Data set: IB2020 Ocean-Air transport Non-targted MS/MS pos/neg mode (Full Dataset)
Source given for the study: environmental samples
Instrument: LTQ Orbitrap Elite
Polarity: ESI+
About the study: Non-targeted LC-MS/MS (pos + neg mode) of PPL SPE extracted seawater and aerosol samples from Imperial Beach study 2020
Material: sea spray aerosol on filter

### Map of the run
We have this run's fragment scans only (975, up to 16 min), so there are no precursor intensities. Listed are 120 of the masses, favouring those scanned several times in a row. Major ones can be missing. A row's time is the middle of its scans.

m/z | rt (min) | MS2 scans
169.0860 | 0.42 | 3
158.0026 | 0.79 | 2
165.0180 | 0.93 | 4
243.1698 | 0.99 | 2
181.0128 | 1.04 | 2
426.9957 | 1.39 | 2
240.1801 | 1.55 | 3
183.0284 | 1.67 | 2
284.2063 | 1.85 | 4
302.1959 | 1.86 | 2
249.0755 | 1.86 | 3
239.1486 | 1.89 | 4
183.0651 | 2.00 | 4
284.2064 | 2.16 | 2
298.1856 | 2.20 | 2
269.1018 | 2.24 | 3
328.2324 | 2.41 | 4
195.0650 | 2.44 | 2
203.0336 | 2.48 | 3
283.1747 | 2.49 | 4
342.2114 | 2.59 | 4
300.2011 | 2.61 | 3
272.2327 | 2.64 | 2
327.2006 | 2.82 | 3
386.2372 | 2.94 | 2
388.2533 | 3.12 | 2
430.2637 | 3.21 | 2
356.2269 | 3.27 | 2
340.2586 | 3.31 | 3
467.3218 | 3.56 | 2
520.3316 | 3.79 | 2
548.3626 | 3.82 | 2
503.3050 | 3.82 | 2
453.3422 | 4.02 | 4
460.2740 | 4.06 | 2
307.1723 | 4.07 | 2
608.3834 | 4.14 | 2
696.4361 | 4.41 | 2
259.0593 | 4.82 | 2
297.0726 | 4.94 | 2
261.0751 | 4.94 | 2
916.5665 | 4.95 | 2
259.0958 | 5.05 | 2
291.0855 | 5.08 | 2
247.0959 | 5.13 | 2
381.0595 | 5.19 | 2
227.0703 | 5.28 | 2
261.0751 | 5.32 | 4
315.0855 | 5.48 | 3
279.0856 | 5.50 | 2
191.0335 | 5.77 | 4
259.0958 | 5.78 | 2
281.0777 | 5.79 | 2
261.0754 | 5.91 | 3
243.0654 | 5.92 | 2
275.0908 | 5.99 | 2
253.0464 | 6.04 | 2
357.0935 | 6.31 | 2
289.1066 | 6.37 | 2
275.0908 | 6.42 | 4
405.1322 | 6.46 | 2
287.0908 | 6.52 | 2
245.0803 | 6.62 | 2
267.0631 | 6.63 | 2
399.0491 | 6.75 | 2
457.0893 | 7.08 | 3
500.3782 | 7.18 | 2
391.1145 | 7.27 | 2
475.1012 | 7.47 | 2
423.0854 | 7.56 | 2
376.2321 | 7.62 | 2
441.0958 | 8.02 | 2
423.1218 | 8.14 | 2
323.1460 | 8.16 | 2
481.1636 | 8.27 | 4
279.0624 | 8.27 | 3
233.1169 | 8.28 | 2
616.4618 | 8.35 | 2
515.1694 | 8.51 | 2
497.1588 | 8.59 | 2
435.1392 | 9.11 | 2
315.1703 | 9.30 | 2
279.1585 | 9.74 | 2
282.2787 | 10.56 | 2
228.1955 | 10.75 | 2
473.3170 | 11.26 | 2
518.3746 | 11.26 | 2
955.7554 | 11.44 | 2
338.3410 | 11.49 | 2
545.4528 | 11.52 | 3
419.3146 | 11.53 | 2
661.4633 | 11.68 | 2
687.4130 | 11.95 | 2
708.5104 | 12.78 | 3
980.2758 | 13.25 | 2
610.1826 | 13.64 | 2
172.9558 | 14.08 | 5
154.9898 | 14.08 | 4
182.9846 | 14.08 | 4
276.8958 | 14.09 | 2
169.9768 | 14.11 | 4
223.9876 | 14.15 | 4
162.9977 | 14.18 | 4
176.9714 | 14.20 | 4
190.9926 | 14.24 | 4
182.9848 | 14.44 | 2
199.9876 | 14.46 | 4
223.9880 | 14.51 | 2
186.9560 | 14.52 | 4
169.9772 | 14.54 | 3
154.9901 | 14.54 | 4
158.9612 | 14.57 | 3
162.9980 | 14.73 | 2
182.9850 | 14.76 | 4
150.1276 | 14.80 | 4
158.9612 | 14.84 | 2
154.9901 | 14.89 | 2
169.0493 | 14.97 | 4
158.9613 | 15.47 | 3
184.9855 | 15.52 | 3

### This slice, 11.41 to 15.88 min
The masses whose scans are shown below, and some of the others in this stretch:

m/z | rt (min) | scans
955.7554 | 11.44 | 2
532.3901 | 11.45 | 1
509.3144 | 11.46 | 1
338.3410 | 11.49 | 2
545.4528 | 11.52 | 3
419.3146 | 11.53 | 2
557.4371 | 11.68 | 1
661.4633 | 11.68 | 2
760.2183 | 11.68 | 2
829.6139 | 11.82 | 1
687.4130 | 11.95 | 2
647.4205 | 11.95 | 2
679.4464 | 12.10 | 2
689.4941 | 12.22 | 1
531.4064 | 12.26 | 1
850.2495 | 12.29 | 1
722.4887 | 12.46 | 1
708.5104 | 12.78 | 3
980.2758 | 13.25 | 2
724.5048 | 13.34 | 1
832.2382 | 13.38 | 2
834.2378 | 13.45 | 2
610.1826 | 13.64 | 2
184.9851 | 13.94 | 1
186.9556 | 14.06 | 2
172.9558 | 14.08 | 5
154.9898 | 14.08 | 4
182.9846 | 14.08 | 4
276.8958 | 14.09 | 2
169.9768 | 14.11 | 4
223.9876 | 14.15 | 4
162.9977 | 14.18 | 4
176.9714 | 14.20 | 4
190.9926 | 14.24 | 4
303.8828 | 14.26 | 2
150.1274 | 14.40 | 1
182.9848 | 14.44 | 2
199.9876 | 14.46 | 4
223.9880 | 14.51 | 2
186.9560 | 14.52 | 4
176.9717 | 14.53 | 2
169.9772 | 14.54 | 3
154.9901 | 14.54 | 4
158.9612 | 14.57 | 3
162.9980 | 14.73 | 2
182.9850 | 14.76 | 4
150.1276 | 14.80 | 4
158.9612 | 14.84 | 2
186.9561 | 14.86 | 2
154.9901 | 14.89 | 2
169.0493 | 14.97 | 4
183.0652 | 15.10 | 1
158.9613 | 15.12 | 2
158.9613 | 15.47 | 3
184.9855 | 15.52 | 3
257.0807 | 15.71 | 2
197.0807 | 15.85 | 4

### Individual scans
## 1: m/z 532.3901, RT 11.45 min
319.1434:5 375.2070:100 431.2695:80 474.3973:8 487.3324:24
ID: Losses from the precursor: C2H7N to 487.3324. Candidate ion formulas, none certain: C32H55NO3P+, score 0.15. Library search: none.

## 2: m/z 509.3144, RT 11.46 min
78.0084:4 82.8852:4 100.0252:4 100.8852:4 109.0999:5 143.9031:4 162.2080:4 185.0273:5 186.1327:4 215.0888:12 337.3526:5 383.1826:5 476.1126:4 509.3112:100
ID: The ion is C30H47NaO3P+. This ion alone may not settle the call.

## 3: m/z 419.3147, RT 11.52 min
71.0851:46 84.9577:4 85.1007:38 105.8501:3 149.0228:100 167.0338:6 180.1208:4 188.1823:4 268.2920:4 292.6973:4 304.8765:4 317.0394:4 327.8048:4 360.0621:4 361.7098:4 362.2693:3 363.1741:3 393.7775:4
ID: Likely Diisononyl phthalate, CC(C)CCCCCCOC(=O)c1ccccc1C(=O)OCCCCCCC(C)C or a close isomer (C26H42O4, [M+H]+). This scan alone may not settle the call. Confidence 0.76.
Candidates for C26H42O4 [M+H]+, with the chance of each: Diisononyl phthalate, CC(C)CCCCCCOC(=O)c1ccccc1C(=O)OCCCCCCC(C)C 0.41 | Maxacalcitol, C=C1C(=CC=C2CCCC3(C)C2CCC3C(C)OCCC(C)(C)O)CC(O)CC1O 0.07 | Bis(3,5,5-trimethylhexyl) phthalate, CC(CCOC(=O)c1ccccc1C(=O)OCCC(C)CC(C)(C)C)CC(C)(C)C 0.05 | Dinonyl phthalate, CCCCCCCCCOC(=O)c1ccccc1C(=O)OCCCCCCCCC 0.05 | 2-(16-methylheptadecoxycarbonyl)benzoic acid, CC(C)CCCCCCCCCCCCCCCOC(=O)c1ccccc1C(=O)O 0.03 | none of these 0.39
Peaks: 71.0851 C5H11+ | 85.1007 C6H13+ | 149.0228 C8H5O3+ | 167.0338 C8H7O4+

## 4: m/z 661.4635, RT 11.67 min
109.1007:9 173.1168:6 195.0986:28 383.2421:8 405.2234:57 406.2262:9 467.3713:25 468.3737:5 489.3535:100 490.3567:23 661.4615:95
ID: Tentative composition C37H66NaO8+.
Peaks: 109.1007 C8H13+ | 173.1168 C9H17O3+ | 195.0986 C9H16NaO3+ | 383.2421 C21H35O6+ | 405.2234 C21H34NaO6+ | 467.3713 C28H51O5+ | 489.3535 C28H50NaO5+ | 661.4615 precursor

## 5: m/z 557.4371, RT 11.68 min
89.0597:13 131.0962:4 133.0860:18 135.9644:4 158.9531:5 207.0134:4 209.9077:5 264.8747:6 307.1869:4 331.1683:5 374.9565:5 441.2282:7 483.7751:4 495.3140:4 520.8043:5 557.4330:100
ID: Small ions: 133.0860 C6H13O3+, 89.0597 C4H9O2+. Formula: undetermined. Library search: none.

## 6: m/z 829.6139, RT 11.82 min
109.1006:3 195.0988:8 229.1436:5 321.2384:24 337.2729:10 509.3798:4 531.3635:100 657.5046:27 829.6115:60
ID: Tentative composition C48H86NaO9+.
Peaks: 195.0988 C9H16NaO3+ | 229.1436 C12H21O4+ | 321.2384 C18H34NaO3+ | 337.2729 C21H37O3+ | 531.3635 C30H52NaO6+ | 829.6115 precursor

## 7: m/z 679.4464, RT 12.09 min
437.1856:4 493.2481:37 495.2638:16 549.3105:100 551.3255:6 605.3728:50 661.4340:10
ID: Candidate ion formulas, none certain: C42H64O5P+, score 0.47. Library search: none.

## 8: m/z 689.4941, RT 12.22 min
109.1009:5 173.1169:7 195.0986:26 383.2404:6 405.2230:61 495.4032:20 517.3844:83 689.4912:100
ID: Tentative composition C39H70NaO8+.
Peaks: 109.1009 C8H13+ | 173.1169 C9H17O3+ | 195.0986 C9H16NaO3+ | 405.2230 C21H34NaO6+ | 495.4032 C30H55O5+ | 517.3844 C30H54NaO5+ | 689.4912 precursor

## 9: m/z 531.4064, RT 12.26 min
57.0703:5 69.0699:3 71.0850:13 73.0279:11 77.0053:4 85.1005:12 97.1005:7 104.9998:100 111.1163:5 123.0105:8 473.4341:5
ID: Likely CCCCCCCCCCCCOC(=O)CCSCCC(=O)OCCCCCCC(O)CCCCC or a close isomer (C30H58O5S, [M+H]+). Confidence 0.85.
Peaks: 57.0703 C4H9+ | 71.0850 C5H11+ | 73.0279 C3H5O2+ | 85.1005 C6H13+ | 97.1005 C7H13+ | 104.9998 C3H5O2S+ | 111.1163 C8H15+ | 123.0105 C3H7O3S+

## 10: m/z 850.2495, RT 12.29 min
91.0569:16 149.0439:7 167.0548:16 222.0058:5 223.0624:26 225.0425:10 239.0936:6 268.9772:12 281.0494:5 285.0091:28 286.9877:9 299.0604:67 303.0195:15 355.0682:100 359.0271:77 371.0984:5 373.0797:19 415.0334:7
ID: Reads as siloxane background ion. Confidence 0.95.

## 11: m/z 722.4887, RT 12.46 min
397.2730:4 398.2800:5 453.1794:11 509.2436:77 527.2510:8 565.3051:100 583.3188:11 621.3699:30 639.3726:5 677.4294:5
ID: Candidate ion formulas, none certain: C44H69NO5P+, score 0.13. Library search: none.

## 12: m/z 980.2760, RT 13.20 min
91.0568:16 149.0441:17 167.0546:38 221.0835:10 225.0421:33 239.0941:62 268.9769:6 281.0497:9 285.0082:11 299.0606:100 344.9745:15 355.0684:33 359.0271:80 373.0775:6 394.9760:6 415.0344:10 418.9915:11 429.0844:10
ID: Reads as siloxane background ion. Confidence 0.95.

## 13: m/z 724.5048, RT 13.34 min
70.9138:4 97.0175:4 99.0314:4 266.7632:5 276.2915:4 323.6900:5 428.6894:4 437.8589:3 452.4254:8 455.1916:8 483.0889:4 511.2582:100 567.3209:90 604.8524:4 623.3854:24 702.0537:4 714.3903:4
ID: Candidate ion formulas, none certain: C44H71NO5P+, score 0.10. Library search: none.

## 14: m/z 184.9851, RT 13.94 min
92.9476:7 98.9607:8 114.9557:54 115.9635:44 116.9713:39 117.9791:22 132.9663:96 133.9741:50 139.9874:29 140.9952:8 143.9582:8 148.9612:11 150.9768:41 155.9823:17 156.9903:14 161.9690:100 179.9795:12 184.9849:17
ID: Reads as inorganic or metal-containing ion. Confidence 0.80.

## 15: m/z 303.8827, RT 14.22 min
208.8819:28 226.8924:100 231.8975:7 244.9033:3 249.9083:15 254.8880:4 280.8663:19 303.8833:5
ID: Reads as inorganic or metal-containing ion. Confidence 0.80.

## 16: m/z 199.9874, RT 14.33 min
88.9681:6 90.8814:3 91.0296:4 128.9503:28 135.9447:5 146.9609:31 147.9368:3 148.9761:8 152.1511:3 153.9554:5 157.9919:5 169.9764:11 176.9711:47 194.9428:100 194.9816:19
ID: Reads as inorganic or metal-containing ion. Confidence 0.80.

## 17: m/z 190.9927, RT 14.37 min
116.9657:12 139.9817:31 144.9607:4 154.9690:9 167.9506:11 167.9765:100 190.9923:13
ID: Reads as inorganic or metal-containing ion. Confidence 0.80.

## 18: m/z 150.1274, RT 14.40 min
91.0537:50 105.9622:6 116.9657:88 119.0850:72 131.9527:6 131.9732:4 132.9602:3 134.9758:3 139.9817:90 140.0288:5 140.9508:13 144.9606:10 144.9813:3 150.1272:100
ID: The ion is C10H16N+.

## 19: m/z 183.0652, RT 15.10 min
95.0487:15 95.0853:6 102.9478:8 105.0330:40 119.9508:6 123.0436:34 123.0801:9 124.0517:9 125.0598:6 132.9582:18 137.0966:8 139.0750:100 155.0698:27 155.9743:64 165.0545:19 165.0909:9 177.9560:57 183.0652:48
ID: Ion C9H11O4+, likely [M+H]+ of C9H10O4; structure open. Confidence 0.75.
Peaks: 95.0487 C6H7O+ loss of C3H4O3 | 95.0853 C7H11+ loss of C2O4 | 105.0330 C7H5O+ loss of C2H6O3 | 123.0436 C7H7O2+ loss of C2H4O2 | 125.0598 C7H9O2+ loss of C2H2O2 | 139.0750 C8H11O2+ loss of CO2 | 155.0698 C8H11O3+ loss of CO | 165.0545 C9H9O3+ loss of H2O | 183.0652 precursor

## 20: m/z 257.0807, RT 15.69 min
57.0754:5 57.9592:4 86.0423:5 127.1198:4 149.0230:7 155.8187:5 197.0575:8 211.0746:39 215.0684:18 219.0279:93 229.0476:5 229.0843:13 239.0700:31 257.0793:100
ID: Tentative composition C15H13O4+.

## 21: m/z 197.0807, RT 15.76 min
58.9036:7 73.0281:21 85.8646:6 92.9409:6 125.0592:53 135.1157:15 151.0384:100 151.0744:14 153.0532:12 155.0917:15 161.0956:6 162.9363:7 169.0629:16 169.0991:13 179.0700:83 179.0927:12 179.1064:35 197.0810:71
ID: Tentative composition C10H13O4+. This scan alone may not settle the call. Confidence 0.90.
Candidates for C10H12O4 [M+H]+, with the chance of each: Cantharidin, CC12C(=O)OC(=O)C1(C)C1CCC2O1 0.29 | 4Hydroxy3MEthoxyPhenylPropionic acid, COc1cc(CCC(=O)O)ccc1O 0.05 | CC1=C2C(O)OC(=O)C2(C)CCC1=O 0.03 | COc1ccc(CCC(=O)O)cc1O 0.03 | none of these 0.60
Peaks: 73.0281 C3H5O2+ | 125.0592 C7H9O2+ loss of C3H4O2 | 151.0384 C8H7O3+ loss of C2H6O | 151.0744 C9H11O2+ loss of CH2O2 | 153.0532 C8H9O3+ loss of C2H4O | 179.0700 C10H11O3+ loss of H2O | 197.0810 precursor

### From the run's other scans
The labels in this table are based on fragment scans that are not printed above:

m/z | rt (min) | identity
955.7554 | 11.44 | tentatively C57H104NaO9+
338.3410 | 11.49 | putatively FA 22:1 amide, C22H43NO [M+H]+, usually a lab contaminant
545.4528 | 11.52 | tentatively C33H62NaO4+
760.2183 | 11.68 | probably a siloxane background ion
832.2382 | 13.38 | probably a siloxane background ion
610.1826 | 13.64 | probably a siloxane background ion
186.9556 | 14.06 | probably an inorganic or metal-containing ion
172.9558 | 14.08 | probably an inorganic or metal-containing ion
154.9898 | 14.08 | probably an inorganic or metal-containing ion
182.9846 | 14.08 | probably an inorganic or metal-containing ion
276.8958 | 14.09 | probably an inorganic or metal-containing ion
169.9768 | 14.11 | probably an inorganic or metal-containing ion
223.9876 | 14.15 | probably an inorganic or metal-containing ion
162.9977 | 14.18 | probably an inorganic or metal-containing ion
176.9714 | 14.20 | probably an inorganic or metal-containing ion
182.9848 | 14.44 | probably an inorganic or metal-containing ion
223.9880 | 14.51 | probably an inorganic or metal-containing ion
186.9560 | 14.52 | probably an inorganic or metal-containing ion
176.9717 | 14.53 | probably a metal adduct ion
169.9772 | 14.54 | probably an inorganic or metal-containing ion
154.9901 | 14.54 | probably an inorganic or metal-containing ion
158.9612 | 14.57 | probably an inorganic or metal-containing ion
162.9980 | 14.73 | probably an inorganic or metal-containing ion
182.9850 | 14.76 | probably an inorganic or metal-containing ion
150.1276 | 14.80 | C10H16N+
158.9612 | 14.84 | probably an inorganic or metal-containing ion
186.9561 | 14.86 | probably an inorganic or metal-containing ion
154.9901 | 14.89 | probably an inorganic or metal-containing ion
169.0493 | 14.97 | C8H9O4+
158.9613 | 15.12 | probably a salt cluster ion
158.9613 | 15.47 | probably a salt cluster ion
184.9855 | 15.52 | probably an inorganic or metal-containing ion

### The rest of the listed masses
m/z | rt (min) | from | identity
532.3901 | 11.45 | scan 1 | unknown
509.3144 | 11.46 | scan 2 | probably C30H47NaO3P+
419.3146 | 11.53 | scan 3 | likely Diisononyl phthalate or an isomer, C26H42O4 [M+H]+, usually a lab contaminant
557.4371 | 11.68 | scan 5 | unknown
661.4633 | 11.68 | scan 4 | tentatively C37H66NaO8+
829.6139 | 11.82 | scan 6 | tentatively C48H86NaO9+
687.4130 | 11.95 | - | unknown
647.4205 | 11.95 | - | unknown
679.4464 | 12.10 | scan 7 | unknown
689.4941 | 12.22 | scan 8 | tentatively C39H70NaO8+
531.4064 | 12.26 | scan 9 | likely CCCCCCCCCCCCOC(=O)CCSCCC(=O)OCCCCCCC(O)CCCCC or an isomer, C30H58O5S [M+H]+, usually a lab contaminant
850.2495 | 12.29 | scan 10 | probably a siloxane background ion
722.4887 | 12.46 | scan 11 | unknown
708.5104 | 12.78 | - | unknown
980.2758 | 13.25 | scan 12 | probably a siloxane background ion
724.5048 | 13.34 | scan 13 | unknown
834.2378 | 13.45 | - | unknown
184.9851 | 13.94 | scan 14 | probably an inorganic or metal-containing ion
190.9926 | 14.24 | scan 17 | probably an inorganic or metal-containing ion
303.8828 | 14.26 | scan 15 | probably an inorganic or metal-containing ion
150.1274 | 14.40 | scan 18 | probably C10H16N+
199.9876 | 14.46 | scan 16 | probably an inorganic or metal-containing ion
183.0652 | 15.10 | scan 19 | probably C9H10O4 [M+H]+
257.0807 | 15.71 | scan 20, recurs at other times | tentatively C15H13O4+ (perhaps background, or a peak's tail)
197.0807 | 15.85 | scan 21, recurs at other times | tentatively C10H13O4+ (perhaps background, or a peak's tail)